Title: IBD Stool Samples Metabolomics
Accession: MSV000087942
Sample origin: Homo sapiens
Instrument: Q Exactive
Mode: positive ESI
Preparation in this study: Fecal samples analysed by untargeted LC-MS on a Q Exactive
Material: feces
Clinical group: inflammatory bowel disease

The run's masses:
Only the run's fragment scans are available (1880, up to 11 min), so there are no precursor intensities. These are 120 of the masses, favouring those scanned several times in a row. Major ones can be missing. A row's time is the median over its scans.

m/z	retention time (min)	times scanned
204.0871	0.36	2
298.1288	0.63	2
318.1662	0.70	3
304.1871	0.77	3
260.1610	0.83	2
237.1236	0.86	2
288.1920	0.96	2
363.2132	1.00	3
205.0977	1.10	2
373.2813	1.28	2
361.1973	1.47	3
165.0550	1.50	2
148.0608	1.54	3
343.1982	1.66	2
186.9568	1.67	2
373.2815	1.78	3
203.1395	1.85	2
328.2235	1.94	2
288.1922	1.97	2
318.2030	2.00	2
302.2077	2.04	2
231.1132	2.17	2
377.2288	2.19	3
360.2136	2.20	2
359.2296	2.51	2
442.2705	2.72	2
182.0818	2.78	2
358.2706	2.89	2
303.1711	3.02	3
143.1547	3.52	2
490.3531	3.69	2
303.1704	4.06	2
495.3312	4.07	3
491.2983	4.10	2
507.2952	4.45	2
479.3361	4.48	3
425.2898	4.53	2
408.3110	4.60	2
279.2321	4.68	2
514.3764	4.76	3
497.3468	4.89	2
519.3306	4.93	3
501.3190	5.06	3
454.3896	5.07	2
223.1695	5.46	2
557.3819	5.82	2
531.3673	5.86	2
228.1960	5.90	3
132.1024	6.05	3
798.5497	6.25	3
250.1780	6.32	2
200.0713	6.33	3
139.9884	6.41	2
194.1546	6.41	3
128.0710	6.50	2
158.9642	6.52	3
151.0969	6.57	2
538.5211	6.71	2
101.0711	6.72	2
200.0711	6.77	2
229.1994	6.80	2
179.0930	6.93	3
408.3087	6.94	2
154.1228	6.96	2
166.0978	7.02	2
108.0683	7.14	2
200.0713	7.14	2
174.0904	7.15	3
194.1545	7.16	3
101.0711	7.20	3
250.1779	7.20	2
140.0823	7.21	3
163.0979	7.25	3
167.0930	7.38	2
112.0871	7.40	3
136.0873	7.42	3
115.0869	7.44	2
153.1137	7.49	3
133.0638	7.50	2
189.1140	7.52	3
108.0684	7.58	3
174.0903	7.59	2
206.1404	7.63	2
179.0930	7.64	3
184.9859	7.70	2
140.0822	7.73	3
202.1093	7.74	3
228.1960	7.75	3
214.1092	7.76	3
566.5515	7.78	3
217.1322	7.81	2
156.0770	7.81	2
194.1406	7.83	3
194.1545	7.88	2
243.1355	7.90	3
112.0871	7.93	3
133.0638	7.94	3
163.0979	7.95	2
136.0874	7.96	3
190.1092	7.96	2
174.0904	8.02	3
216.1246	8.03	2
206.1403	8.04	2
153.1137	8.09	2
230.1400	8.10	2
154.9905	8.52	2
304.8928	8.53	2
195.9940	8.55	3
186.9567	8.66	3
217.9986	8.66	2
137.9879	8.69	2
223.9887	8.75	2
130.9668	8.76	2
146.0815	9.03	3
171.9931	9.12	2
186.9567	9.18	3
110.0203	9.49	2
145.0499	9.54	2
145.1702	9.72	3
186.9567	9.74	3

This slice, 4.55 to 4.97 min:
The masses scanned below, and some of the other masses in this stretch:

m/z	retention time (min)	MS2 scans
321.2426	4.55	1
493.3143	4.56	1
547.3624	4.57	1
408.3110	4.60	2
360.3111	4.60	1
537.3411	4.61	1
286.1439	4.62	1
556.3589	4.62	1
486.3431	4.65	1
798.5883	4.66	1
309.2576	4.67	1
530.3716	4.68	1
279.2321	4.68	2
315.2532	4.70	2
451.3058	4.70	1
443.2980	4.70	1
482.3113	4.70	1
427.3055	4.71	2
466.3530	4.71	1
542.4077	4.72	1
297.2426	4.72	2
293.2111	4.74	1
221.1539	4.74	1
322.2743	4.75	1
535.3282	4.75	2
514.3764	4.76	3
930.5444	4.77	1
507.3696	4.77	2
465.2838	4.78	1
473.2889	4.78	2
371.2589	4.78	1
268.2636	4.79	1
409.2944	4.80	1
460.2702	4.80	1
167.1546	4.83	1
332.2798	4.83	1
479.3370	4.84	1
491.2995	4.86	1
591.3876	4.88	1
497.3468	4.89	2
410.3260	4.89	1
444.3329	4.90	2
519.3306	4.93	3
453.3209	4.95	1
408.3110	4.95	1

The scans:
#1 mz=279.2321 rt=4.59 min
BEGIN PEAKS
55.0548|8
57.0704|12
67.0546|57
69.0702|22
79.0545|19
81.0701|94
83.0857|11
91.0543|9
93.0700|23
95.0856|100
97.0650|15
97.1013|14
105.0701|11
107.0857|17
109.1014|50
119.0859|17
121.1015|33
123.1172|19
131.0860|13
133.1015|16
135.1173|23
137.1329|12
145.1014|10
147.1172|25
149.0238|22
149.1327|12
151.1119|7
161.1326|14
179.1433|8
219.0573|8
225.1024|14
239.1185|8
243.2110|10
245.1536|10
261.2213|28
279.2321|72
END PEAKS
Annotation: Composition C18H31O2+; not identified further. Confidence 1.00. Class: Fatty Acyls.
Peak assignments: 279.2321 precursor; 261.2213 C18H29O+ loss of H2O; 243.2110 C18H27+ loss of 2 H2O; 179.1433 C12H19O+; 161.1326 C12H17+; 151.1119 C10H15O+; 149.1327 C11H17+; 147.1172 C11H15+; 145.1014 C11H13+; 137.1329 C10H17+; 135.1173 C10H15+; 133.1015 C10H13+; 131.0860 C10H11+; 123.1172 C9H15+; 121.1015 C9H13+; 119.0859 C9H11+; 109.1014 C8H13+; 107.0857 C8H11+; 105.0701 C8H9+; 97.1013 C7H13+; 97.0650 C6H9O+; 95.0856 C7H11+; 93.0700 C7H9+; 91.0543 C7H7+; 83.0857 C6H11+; 81.0701 C6H9+; 79.0545 C6H7+; 69.0702 C5H9+; 67.0546 C5H7+; 57.0704 C4H9+; 55.0548 C4H7+

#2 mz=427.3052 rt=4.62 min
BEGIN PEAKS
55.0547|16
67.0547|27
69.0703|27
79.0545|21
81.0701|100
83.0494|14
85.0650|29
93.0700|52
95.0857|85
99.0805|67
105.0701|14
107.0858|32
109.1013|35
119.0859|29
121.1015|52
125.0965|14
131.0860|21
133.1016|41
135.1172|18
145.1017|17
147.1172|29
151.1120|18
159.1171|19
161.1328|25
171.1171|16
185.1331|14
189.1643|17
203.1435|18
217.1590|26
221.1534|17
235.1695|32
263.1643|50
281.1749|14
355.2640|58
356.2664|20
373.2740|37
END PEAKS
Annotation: Ion C24H43O6+; neutral C24H42O6, RDBE 4; structure open.
Peak assignments: 373.2740 C24H37O3+ loss of 3 H2O; 355.2640 C24H35O2+; 281.1749 C16H25O4+; 235.1695 C15H23O2+; 221.1534 C14H21O2+; 217.1590 C15H21O+; 203.1435 C14H19O+; 189.1643 C14H21+; 185.1331 C14H17+; 171.1171 C13H15+; 161.1328 C12H17+; 159.1171 C12H15+; 151.1120 C10H15O+; 147.1172 C11H15+; 145.1017 C11H13+; 135.1172 C10H15+; 133.1016 C10H13+; 131.0860 C10H11+; 125.0965 C8H13O+; 121.1015 C9H13+; 119.0859 C9H11+; 109.1013 C8H13+; 107.0858 C8H11+; 105.0701 C8H9+; 99.0805 C6H11O+; 95.0857 C7H11+; 93.0700 C7H9+; 85.0650 C5H9O+; 83.0494 C5H7O+; 81.0701 C6H9+; 79.0545 C6H7+; 69.0703 C5H9+; 67.0547 C5H7+; 55.0547 C4H7+

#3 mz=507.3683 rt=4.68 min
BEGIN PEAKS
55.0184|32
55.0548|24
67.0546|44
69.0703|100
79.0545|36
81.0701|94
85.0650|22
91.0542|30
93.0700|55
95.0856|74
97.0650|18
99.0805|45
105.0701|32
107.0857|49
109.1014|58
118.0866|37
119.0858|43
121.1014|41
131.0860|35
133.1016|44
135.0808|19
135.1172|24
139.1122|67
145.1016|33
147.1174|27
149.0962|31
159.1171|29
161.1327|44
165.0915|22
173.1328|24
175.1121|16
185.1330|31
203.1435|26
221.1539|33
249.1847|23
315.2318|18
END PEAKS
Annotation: Composition C30H51O6+; not identified further. Confidence 1.00.
Peak assignments: 315.2318 C21H31O2+; 249.1847 C16H25O2+; 221.1539 C14H21O2+; 203.1435 C14H19O+; 185.1330 C14H17+; 175.1121 C12H15O+; 173.1328 C13H17+; 165.0915 C10H13O2+; 161.1327 C12H17+; 159.1171 C12H15+; 149.0962 C10H13O+; 147.1174 C11H15+; 145.1016 C11H13+; 139.1122 C9H15O+; 135.1172 C10H15+; 135.0808 C9H11O+; 133.1016 C10H13+; 131.0860 C10H11+; 121.1014 C9H13+; 119.0858 C9H11+; 109.1014 C8H13+; 107.0857 C8H11+; 105.0701 C8H9+; 99.0805 C6H11O+; 97.0650 C6H9O+; 95.0856 C7H11+; 93.0700 C7H9+; 91.0542 C7H7+; 85.0650 C5H9O+; 81.0701 C6H9+; 79.0545 C6H7+; 69.0703 C5H9+; 67.0546 C5H7+; 55.0548 C4H7+; 55.0184 C3H3O+

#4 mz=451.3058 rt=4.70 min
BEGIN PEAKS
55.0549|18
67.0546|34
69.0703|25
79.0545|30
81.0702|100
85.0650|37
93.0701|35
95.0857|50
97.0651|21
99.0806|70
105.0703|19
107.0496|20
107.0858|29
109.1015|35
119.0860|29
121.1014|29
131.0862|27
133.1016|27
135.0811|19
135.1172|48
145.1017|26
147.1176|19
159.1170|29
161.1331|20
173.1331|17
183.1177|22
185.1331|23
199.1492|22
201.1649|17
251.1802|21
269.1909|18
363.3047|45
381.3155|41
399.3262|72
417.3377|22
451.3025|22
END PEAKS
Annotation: Composition C26H43O6+; not identified further. Confidence 0.95.
Peak assignments: 451.3025 precursor; 201.1649 C15H21+; 199.1492 C15H19+; 185.1331 C14H17+; 183.1177 C14H15+; 173.1331 C13H17+; 161.1331 C12H17+; 159.1170 C12H15+; 147.1176 C11H15+; 145.1017 C11H13+; 135.1172 C10H15+; 135.0811 C9H11O+; 133.1016 C10H13+; 131.0862 C10H11+; 121.1014 C9H13+; 119.0860 C9H11+; 109.1015 C8H13+; 107.0858 C8H11+; 107.0496 C7H7O+; 105.0703 C8H9+; 99.0806 C6H11O+; 97.0651 C6H9O+; 95.0857 C7H11+; 93.0701 C7H9+; 85.0650 C5H9O+; 81.0702 C6H9+; 79.0545 C6H7+; 69.0703 C5H9+; 67.0546 C5H7+; 55.0549 C4H7+

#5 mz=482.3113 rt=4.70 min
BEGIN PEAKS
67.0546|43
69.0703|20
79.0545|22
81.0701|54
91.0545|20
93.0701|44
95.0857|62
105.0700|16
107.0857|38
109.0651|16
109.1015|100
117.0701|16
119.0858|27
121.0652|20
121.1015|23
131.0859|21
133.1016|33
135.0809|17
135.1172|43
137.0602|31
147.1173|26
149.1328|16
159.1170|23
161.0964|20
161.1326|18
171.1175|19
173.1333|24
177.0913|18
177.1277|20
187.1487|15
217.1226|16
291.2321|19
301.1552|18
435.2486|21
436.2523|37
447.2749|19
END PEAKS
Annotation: Formula C26H40O7 ([M+NH4]+), rings plus double bonds: 7. No structure assigned.
Peak assignments: 447.2749 C26H39O6+ loss of H2O + NH3; 291.2321 C19H31O2+; 217.1226 C14H17O2+; 187.1487 C14H19+; 177.1277 C12H17O+; 177.0913 C11H13O2+; 173.1333 C13H17+; 171.1175 C13H15+; 161.1326 C12H17+; 161.0964 C11H13O+; 159.1170 C12H15+; 149.1328 C11H17+; 147.1173 C11H15+; 137.0602 C8H9O2+; 135.1172 C10H15+; 135.0809 C9H11O+; 133.1016 C10H13+; 131.0859 C10H11+; 121.1015 C9H13+; 121.0652 C8H9O+; 119.0858 C9H11+; 117.0701 C9H9+; 109.1015 C8H13+; 109.0651 C7H9O+; 107.0857 C8H11+; 105.0700 C8H9+; 95.0857 C7H11+; 93.0701 C7H9+; 91.0545 C7H7+; 81.0701 C6H9+; 79.0545 C6H7+; 69.0703 C5H9+; 67.0546 C5H7+

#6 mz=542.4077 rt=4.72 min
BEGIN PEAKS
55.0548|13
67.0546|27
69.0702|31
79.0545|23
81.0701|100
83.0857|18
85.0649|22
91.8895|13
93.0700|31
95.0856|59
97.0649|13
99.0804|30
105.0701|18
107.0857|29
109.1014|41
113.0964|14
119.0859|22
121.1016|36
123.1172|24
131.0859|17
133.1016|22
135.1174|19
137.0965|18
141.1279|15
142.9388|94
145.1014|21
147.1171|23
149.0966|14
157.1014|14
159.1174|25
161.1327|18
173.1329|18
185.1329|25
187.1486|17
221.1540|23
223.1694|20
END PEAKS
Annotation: Ion formula probably C30H56NO7+. The call may need more than this one scan. Confidence 0.75.
Peak assignments: 223.1694 C14H23O2+; 221.1540 C14H21O2+; 187.1486 C14H19+; 185.1329 C14H17+; 173.1329 C13H17+; 161.1327 C12H17+; 159.1174 C12H15+; 157.1014 C12H13+; 149.0966 C10H13O+; 147.1171 C11H15+; 145.1014 C11H13+; 141.1279 C9H17O+; 137.0965 C9H13O+; 135.1174 C10H15+; 133.1016 C10H13+; 131.0859 C10H11+; 123.1172 C9H15+; 121.1016 C9H13+; 119.0859 C9H11+; 113.0964 C7H13O+; 109.1014 C8H13+; 107.0857 C8H11+; 105.0701 C8H9+; 99.0804 C6H11O+; 97.0649 C6H9O+; 95.0856 C7H11+; 93.0700 C7H9+; 85.0649 C5H9O+; 83.0857 C6H11+; 81.0701 C6H9+; 79.0545 C6H7+; 69.0702 C5H9+; 67.0546 C5H7+; 55.0548 C4H7+

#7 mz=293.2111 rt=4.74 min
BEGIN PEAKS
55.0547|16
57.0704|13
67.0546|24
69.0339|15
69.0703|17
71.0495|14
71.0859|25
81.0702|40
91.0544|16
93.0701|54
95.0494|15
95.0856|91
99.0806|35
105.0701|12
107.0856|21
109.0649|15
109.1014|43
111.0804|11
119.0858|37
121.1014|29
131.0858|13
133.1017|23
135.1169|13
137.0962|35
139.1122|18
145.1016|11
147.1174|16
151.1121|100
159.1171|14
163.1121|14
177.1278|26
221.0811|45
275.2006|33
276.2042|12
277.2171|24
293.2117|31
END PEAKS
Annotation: Composition C18H29O3+; not identified further. Confidence 1.00.
Peak assignments: 293.2117 precursor; 275.2006 C18H27O2+ loss of H2O; 177.1278 C12H17O+; 163.1121 C11H15O+; 159.1171 C12H15+; 151.1121 C10H15O+; 147.1174 C11H15+; 145.1016 C11H13+; 139.1122 C9H15O+; 137.0962 C9H13O+; 135.1169 C10H15+; 133.1017 C10H13+; 131.0858 C10H11+; 121.1014 C9H13+; 119.0858 C9H11+; 111.0804 C7H11O+; 109.1014 C8H13+; 109.0649 C7H9O+; 107.0856 C8H11+; 105.0701 C8H9+; 99.0806 C6H11O+; 95.0856 C7H11+; 95.0494 C6H7O+; 93.0701 C7H9+; 91.0544 C7H7+; 81.0702 C6H9+; 71.0859 C5H11+; 71.0495 C4H7O+; 69.0703 C5H9+; 69.0339 C4H5O+; 67.0546 C5H7+; 57.0704 C4H9+; 55.0547 C4H7+

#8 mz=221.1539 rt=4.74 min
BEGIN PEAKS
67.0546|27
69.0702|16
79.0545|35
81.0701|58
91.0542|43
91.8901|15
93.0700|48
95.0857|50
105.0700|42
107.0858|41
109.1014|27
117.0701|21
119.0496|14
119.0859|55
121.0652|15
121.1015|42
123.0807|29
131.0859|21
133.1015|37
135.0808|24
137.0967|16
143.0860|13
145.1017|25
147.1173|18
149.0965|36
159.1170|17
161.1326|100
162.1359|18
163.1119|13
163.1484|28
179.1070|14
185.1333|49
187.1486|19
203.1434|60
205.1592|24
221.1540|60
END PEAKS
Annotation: Composition C14H21O2+; not identified further. Confidence 1.00.
Peak assignments: 221.1540 precursor; 203.1434 C14H19O+ loss of H2O; 185.1333 C14H17+ loss of 2 H2O; 179.1070 C11H15O2+ loss of C3H6; 163.1484 C12H19+ loss of C2H2O2; 163.1119 C11H15O+ loss of C3H6O; 161.1326 C12H17+ loss of C2H4O2; 159.1170 C12H15+ loss of C2H6O2; 149.0965 C10H13O+ loss of C4H8O; 147.1173 C11H15+ loss of C3H6O2; 145.1017 C11H13+ loss of C3H8O2; 143.0860 C11H11+; 137.0967 C9H13O+ loss of C5H8O; 135.0808 C9H11O+ loss of C5H10O; 133.1015 C10H13+ loss of C4H8O2; 131.0859 C10H11+ loss of C4H10O2; 123.0807 C8H11O+ loss of C6H10O; 121.1015 C9H13+; 121.0652 C8H9O+; 119.0859 C9H11+; 119.0496 C8H7O+; 117.0701 C9H9+; 109.1014 C8H13+; 107.0858 C8H11+; 105.0700 C8H9+; 95.0857 C7H11+; 93.0700 C7H9+; 91.0542 C7H7+; 81.0701 C6H9+; 79.0545 C6H7+; 69.0702 C5H9+; 67.0546 C5H7+

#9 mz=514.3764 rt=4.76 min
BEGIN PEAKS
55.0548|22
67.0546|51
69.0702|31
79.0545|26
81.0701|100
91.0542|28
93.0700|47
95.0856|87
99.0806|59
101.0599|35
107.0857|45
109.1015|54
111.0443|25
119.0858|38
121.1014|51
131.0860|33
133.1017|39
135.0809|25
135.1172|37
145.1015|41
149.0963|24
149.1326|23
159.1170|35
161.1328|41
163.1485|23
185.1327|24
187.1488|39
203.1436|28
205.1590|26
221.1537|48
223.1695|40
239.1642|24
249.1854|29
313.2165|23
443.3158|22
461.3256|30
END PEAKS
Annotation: Small ions: 163.1485 C12H19+, 161.1328 C12H17+, 159.1170 C12H15+, 149.1326 C11H17+, 149.0963 C10H13O+, 145.1015 C11H13+, 135.1172 C10H15+, 135.0809 C9H11O+, 133.1017 C10H13+, 131.0860 C10H11+, 121.1014 C9H13+, 119.0858 C9H11+, 111.0443 C6H7O2+, 109.1015 C8H13+, 107.0857 C8H11+, 101.0599 C5H9O2+, 99.0806 C6H11O+, 95.0856 C7H11+, 93.0700 C7H9+, 91.0542 C7H7+, 81.0701 C6H9+, 79.0545 C6H7+, 69.0702 C5H9+, 67.0546 C5H7+, 55.0548 C4H7+. Candidate ion formulas, none certain: C28H52NO7+ 0.32. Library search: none. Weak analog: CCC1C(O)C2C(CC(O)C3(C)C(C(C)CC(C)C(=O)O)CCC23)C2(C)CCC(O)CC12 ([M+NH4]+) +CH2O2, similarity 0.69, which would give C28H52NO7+.

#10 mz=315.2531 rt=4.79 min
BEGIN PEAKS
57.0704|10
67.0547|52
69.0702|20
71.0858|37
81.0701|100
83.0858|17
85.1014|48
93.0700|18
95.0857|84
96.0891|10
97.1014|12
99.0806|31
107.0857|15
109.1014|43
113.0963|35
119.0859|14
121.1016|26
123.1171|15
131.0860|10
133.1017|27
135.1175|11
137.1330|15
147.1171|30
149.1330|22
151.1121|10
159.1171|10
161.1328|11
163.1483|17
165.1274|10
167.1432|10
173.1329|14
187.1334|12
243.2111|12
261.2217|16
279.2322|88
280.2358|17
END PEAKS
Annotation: Likely formula C18H34O4 ([M+H]+, ion C18H35O4+). Confidence 0.93. Class: Fatty Acyls.
Peak assignments: 279.2322 C18H31O2+ loss of 2 H2O; 261.2217 C18H29O+ loss of 3 H2O; 243.2111 C18H27+; 187.1334 C10H19O3+; 173.1329 C13H17+; 167.1432 C11H19O+; 165.1274 C11H17O+; 163.1483 C12H19+; 161.1328 C12H17+; 159.1171 C12H15+; 151.1121 C10H15O+; 149.1330 C11H17+; 147.1171 C11H15+; 137.1330 C10H17+; 135.1175 C10H15+; 133.1017 C10H13+; 131.0860 C10H11+; 123.1171 C9H15+; 121.1016 C9H13+; 119.0859 C9H11+; 113.0963 C7H13O+; 109.1014 C8H13+; 107.0857 C8H11+; 99.0806 C6H11O+; 97.1014 C7H13+; 95.0857 C7H11+; 93.0700 C7H9+; 85.1014 C6H13+; 83.0858 C6H11+; 81.0701 C6H9+; 71.0858 C5H11+; 69.0702 C5H9+; 67.0547 C5H7+; 57.0704 C4H9+

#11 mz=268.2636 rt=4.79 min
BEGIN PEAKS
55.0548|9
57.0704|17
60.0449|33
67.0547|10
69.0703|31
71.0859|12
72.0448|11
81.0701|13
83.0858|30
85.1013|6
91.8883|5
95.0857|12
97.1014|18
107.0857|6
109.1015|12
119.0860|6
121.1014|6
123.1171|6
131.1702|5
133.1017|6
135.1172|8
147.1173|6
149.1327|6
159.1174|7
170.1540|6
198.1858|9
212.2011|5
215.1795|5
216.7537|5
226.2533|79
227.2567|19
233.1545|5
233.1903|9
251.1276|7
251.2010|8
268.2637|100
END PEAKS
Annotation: Composition C17H34NO+; not identified further. Confidence 1.00.
Peak assignments: 268.2637 precursor; 226.2533 C15H32N+ loss of C2H2O; 212.2011 C13H26NO+ loss of C4H8; 198.1858 C12H24NO+ loss of C5H10; 170.1540 C10H20NO+ loss of C7H14; 147.1173 C11H15+; 135.1172 C10H15+; 133.1017 C10H13+; 123.1171 C9H15+; 121.1014 C9H13+; 119.0860 C9H11+; 109.1015 C8H13+; 107.0857 C8H11+; 97.1014 C7H13+; 95.0857 C7H11+; 85.1013 C6H13+; 83.0858 C6H11+; 81.0701 C6H9+; 72.0448 C3H6NO+; 71.0859 C5H11+; 69.0703 C5H9+; 67.0547 C5H7+; 60.0449 C2H6NO+; 57.0704 C4H9+; 55.0548 C4H7+

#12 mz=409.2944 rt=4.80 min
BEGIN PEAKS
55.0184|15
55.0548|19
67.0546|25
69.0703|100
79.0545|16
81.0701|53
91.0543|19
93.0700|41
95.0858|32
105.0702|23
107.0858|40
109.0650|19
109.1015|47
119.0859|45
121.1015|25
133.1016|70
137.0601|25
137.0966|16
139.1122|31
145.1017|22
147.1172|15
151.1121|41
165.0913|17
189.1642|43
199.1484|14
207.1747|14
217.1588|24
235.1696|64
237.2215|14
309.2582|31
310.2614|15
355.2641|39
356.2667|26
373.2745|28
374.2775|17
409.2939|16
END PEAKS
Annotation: Ion formula probably C24H41O5+. Confidence 0.59.
Peak assignments: 409.2939 precursor; 373.2745 C24H37O3+ loss of 2 H2O; 355.2641 C24H35O2+ loss of 3 H2O; 309.2582 C23H33+; 237.2215 C16H29O+; 235.1696 C15H23O2+; 217.1588 C15H21O+; 207.1747 C14H23O+; 199.1484 C15H19+; 189.1642 C14H21+; 165.0913 C10H13O2+; 151.1121 C10H15O+; 147.1172 C11H15+; 145.1017 C11H13+; 139.1122 C9H15O+; 137.0966 C9H13O+; 137.0601 C8H9O2+; 133.1016 C10H13+; 121.1015 C9H13+; 119.0859 C9H11+; 109.1015 C8H13+; 109.0650 C7H9O+; 107.0858 C8H11+; 105.0702 C8H9+; 95.0858 C7H11+; 93.0700 C7H9+; 91.0543 C7H7+; 81.0701 C6H9+; 79.0545 C6H7+; 69.0703 C5H9+; 67.0546 C5H7+; 55.0548 C4H7+; 55.0184 C3H3O+

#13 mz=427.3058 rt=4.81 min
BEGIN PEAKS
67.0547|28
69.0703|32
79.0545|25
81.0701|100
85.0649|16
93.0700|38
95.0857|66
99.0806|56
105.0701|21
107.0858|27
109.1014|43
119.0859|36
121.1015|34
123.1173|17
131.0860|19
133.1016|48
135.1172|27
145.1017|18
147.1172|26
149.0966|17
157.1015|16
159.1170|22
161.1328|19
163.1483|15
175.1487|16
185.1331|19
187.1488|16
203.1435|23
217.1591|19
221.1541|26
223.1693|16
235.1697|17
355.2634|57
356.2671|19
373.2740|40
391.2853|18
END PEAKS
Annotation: Likely formula C24H42O6 ([M+H]+, ion C24H43O6+). Confidence 0.76.
Peak assignments: 391.2853 C24H39O4+ loss of 2 H2O; 373.2740 C24H37O3+ loss of 3 H2O; 355.2634 C24H35O2+; 235.1697 C15H23O2+; 223.1693 C14H23O2+; 221.1541 C14H21O2+; 217.1591 C15H21O+; 203.1435 C14H19O+; 187.1488 C14H19+; 185.1331 C14H17+; 175.1487 C13H19+; 163.1483 C12H19+; 161.1328 C12H17+; 159.1170 C12H15+; 157.1015 C12H13+; 149.0966 C10H13O+; 147.1172 C11H15+; 145.1017 C11H13+; 135.1172 C10H15+; 133.1016 C10H13+; 131.0860 C10H11+; 123.1173 C9H15+; 121.1015 C9H13+; 119.0859 C9H11+; 109.1014 C8H13+; 107.0858 C8H11+; 105.0701 C8H9+; 99.0806 C6H11O+; 95.0857 C7H11+; 93.0700 C7H9+; 85.0649 C5H9O+; 81.0701 C6H9+; 79.0545 C6H7+; 69.0703 C5H9+; 67.0547 C5H7+

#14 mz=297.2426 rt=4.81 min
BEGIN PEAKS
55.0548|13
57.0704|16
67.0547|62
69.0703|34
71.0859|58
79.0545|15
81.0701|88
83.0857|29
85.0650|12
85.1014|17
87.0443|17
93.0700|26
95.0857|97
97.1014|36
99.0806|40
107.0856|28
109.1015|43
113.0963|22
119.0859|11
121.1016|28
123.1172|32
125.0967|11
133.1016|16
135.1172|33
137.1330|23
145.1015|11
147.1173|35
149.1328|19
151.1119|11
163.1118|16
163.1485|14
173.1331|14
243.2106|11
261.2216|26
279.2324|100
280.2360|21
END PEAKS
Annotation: Elutes with scan 10, and together they fit one molecule, C18H34O4, as [M+H]+ there and [M+H-H2O]+ here. A weak lead: FA 18:1;O2, C18H34O4, [M+H-H2O]+. Confidence 0.54.
Peak assignments: 279.2324 C18H31O2+ loss of H2O; 261.2216 C18H29O+ loss of 2 H2O; 243.2106 C18H27+ loss of 3 H2O; 163.1485 C12H19+; 163.1118 C11H15O+; 151.1119 C10H15O+; 149.1328 C11H17+; 147.1173 C11H15+; 145.1015 C11H13+; 137.1330 C10H17+; 135.1172 C10H15+; 133.1016 C10H13+; 125.0967 C8H13O+; 123.1172 C9H15+; 121.1016 C9H13+; 119.0859 C9H11+; 113.0963 C7H13O+; 109.1015 C8H13+; 107.0856 C8H11+; 99.0806 C6H11O+; 97.1014 C7H13+; 95.0857 C7H11+; 93.0700 C7H9+; 87.0443 C4H7O2+; 85.1014 C6H13+; 85.0650 C5H9O+; 83.0857 C6H11+; 81.0701 C6H9+; 79.0545 C6H7+; 71.0859 C5H11+; 69.0703 C5H9+; 67.0547 C5H7+; 57.0704 C4H9+; 55.0548 C4H7+

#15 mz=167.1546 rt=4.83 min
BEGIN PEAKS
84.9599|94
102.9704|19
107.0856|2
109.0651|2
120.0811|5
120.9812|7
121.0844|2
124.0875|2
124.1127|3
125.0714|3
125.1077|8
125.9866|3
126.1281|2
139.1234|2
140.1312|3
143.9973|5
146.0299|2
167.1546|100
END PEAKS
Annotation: Ion formula probably C10H19N2+. The call may need more than this one scan. Much of the strong signal is not assigned to this ion.

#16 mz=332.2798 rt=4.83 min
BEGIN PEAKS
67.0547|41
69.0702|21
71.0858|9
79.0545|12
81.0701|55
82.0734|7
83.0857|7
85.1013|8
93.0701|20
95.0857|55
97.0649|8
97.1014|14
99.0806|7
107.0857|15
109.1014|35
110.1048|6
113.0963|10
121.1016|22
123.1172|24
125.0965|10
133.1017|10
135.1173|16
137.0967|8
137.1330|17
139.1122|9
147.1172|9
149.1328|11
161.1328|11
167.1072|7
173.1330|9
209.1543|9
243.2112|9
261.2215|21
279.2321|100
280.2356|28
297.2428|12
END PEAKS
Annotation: Likely formula C18H34O4 ([M+NH4]+, ion C18H38NO4+). Confidence 0.96.
Peak assignments: 297.2428 C18H33O3+ loss of H2O + NH3; 279.2321 C18H31O2+ loss of 2 H2O + NH3; 261.2215 C18H29O+; 243.2112 C18H27+; 173.1330 C13H17+; 167.1072 C10H15O2+; 161.1328 C12H17+; 149.1328 C11H17+; 147.1172 C11H15+; 139.1122 C9H15O+; 137.1330 C10H17+; 137.0967 C9H13O+; 135.1173 C10H15+; 133.1017 C10H13+; 125.0965 C8H13O+; 123.1172 C9H15+; 121.1016 C9H13+; 113.0963 C7H13O+; 109.1014 C8H13+; 107.0857 C8H11+; 99.0806 C6H11O+; 97.1014 C7H13+; 97.0649 C6H9O+; 95.0857 C7H11+; 93.0701 C7H9+; 85.1013 C6H13+; 83.0857 C6H11+; 81.0701 C6H9+; 79.0545 C6H7+; 71.0858 C5H11+; 69.0702 C5H9+; 67.0547 C5H7+

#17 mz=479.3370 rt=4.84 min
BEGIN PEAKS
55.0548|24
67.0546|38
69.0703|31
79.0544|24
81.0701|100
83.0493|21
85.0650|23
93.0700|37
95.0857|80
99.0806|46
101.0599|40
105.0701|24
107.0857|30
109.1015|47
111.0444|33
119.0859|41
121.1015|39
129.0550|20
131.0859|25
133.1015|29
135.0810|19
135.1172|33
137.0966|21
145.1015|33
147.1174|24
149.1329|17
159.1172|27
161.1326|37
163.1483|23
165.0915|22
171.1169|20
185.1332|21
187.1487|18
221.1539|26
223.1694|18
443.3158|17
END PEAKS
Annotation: Likely formula C28H46O6 ([M+H]+, ion C28H47O6+). Confidence 0.76.
Peak assignments: 443.3158 C28H43O4+ loss of 2 H2O; 223.1694 C14H23O2+; 221.1539 C14H21O2+; 187.1487 C14H19+; 185.1332 C14H17+; 171.1169 C13H15+; 165.0915 C10H13O2+; 163.1483 C12H19+; 161.1326 C12H17+; 159.1172 C12H15+; 149.1329 C11H17+; 147.1174 C11H15+; 145.1015 C11H13+; 137.0966 C9H13O+; 135.1172 C10H15+; 135.0810 C9H11O+; 133.1015 C10H13+; 131.0859 C10H11+; 129.0550 C6H9O3+; 121.1015 C9H13+; 119.0859 C9H11+; 111.0444 C6H7O2+; 109.1015 C8H13+; 107.0857 C8H11+; 105.0701 C8H9+; 101.0599 C5H9O2+; 99.0806 C6H11O+; 95.0857 C7H11+; 93.0700 C7H9+; 85.0650 C5H9O+; 83.0493 C5H7O+; 81.0701 C6H9+; 79.0544 C6H7+; 69.0703 C5H9+; 67.0546 C5H7+; 55.0548 C4H7+

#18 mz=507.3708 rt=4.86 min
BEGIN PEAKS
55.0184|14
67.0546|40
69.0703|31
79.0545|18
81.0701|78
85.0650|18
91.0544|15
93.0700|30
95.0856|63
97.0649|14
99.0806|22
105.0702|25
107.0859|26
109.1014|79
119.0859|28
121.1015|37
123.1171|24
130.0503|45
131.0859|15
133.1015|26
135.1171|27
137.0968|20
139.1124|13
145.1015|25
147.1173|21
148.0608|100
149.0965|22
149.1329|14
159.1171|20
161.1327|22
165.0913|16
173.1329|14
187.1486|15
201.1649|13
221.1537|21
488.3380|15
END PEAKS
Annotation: Composition C30H51O6+; not identified further. Confidence 1.00.
Peak assignments: 221.1537 C14H21O2+; 201.1649 C15H21+; 187.1486 C14H19+; 173.1329 C13H17+; 165.0913 C10H13O2+; 161.1327 C12H17+; 159.1171 C12H15+; 149.1329 C11H17+; 149.0965 C10H13O+; 147.1173 C11H15+; 145.1015 C11H13+; 139.1124 C9H15O+; 137.0968 C9H13O+; 135.1171 C10H15+; 133.1015 C10H13+; 131.0859 C10H11+; 123.1171 C9H15+; 121.1015 C9H13+; 119.0859 C9H11+; 109.1014 C8H13+; 107.0859 C8H11+; 105.0702 C8H9+; 99.0806 C6H11O+; 97.0649 C6H9O+; 95.0856 C7H11+; 93.0700 C7H9+; 91.0544 C7H7+; 85.0650 C5H9O+; 81.0701 C6H9+; 79.0545 C6H7+; 69.0703 C5H9+; 67.0546 C5H7+; 55.0184 C3H3O+

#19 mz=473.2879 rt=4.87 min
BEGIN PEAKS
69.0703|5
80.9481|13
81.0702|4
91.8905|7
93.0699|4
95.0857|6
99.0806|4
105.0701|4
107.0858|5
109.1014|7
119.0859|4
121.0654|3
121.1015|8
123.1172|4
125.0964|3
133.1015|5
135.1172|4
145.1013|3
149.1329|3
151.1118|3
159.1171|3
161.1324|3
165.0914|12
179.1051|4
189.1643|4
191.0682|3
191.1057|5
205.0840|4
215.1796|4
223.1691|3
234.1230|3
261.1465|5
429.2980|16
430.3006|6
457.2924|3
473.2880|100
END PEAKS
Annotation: Ion formula probably C26H42NaO6+. Confidence 0.83.
Peak assignments: 473.2880 precursor; 429.2980 C25H42NaO4+ loss of CO2; 261.1465 C14H22NaO3+; 223.1691 C14H23O2+; 215.1796 C16H23+; 205.0840 C10H14NaO3+; 191.0682 C9H12NaO3+; 189.1643 C14H21+; 179.1051 C9H16NaO2+; 165.0914 C10H13O2+; 161.1324 C12H17+; 159.1171 C12H15+; 151.1118 C10H15O+; 149.1329 C11H17+; 145.1013 C11H13+; 135.1172 C10H15+; 133.1015 C10H13+; 125.0964 C8H13O+; 123.1172 C9H15+; 121.1015 C9H13+; 121.0654 C8H9O+; 119.0859 C9H11+; 109.1014 C8H13+; 107.0858 C8H11+; 105.0701 C8H9+; 99.0806 C6H11O+; 95.0857 C7H11+; 93.0699 C7H9+; 81.0702 C6H9+; 69.0703 C5H9+

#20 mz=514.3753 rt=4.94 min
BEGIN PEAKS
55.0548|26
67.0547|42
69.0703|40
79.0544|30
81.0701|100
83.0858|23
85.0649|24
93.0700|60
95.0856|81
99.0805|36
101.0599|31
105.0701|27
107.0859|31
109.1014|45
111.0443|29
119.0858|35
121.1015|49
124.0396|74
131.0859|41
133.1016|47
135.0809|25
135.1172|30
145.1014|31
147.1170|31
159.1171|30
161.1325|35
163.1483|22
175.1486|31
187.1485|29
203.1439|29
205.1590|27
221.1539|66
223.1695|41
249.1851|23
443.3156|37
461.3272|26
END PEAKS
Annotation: Small ions: 163.1483 C12H19+, 161.1325 C12H17+, 159.1171 C12H15+, 147.1170 C11H15+, 145.1014 C11H13+, 135.1172 C10H15+, 135.0809 C9H11O+, 133.1016 C10H13+, 131.0859 C10H11+, 124.0396 C6H6NO2+, 121.1015 C9H13+, 119.0858 C9H11+, 111.0443 C6H7O2+, 109.1014 C8H13+, 107.0859 C8H11+, 105.0701 C8H9+, 101.0599 C5H9O2+, 99.0805 C6H11O+, 95.0856 C7H11+, 93.0700 C7H9+, 85.0649 C5H9O+, 83.0858 C6H11+, 81.0701 C6H9+, 79.0544 C6H7+, 69.0703 C5H9+, 67.0547 C5H7+, 55.0548 C4H7+. No confident formula. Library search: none.

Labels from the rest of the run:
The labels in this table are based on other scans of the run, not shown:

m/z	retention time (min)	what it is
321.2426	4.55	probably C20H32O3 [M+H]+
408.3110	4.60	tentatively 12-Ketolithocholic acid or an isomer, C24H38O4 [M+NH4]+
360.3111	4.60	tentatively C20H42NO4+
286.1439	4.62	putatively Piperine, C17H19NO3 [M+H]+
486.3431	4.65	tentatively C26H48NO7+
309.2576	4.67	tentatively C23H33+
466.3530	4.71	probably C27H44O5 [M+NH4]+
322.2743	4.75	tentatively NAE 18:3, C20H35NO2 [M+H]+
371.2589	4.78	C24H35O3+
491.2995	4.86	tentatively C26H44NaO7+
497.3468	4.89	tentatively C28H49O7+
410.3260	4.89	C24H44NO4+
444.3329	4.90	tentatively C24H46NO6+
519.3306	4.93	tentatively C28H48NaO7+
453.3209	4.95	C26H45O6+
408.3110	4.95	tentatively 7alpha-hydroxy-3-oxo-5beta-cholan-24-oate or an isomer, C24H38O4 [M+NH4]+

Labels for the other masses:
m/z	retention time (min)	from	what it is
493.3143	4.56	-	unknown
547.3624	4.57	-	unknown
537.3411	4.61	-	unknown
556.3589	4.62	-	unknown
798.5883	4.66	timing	probably [2M+NH4]+ of the molecule that gives 408.3110 (tentatively 12-Ketolithocholic acid or an isomer)
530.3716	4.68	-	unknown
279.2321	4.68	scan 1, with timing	probably [M+H-2H2O]+ of the molecule that gives 297.2426 (tentatively FA 18:1;O2)
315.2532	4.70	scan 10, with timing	probably [M+H]+ of the molecule that gives 297.2426 (tentatively FA 18:1;O2)
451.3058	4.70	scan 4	C26H43O6+
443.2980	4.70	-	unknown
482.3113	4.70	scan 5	probably C26H40O7 [M+NH4]+
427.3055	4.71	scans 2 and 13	probably C24H42O6 [M+H]+
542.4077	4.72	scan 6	tentatively C30H56NO7+
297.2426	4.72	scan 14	tentatively FA 18:1;O2, C18H34O4 [M+H-H2O]+
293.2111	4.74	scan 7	C18H29O3+
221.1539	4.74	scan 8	C14H21O2+
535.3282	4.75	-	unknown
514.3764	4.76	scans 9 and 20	unknown
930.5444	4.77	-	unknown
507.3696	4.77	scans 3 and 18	C30H51O6+
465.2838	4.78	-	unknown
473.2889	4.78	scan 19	tentatively C26H42NaO6+
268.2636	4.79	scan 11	C17H34NO+
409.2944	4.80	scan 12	tentatively C24H41O5+
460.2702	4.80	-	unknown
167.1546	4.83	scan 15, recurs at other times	tentatively C10H19N2+ (the spectrum may be mixed) (perhaps background, or a peak's tail)
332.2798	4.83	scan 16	probably C18H34O4 [M+NH4]+
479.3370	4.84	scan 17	probably C28H46O6 [M+H]+
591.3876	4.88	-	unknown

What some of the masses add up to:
- At 4.60 min, 2 masses probably come from one molecule, tentatively 12-Ketolithocholic acid or an isomer (C24H38O4): 408.3110 [M+NH4]+ and 798.5883 [2M+NH4]+.
- At 4.72 min, 3 masses probably come from one molecule, tentatively FA 18:1;O2 (C18H34O4): 297.2426 [M+H-H2O]+, 315.2532 [M+H]+ and 279.2321 [M+H-2H2O]+.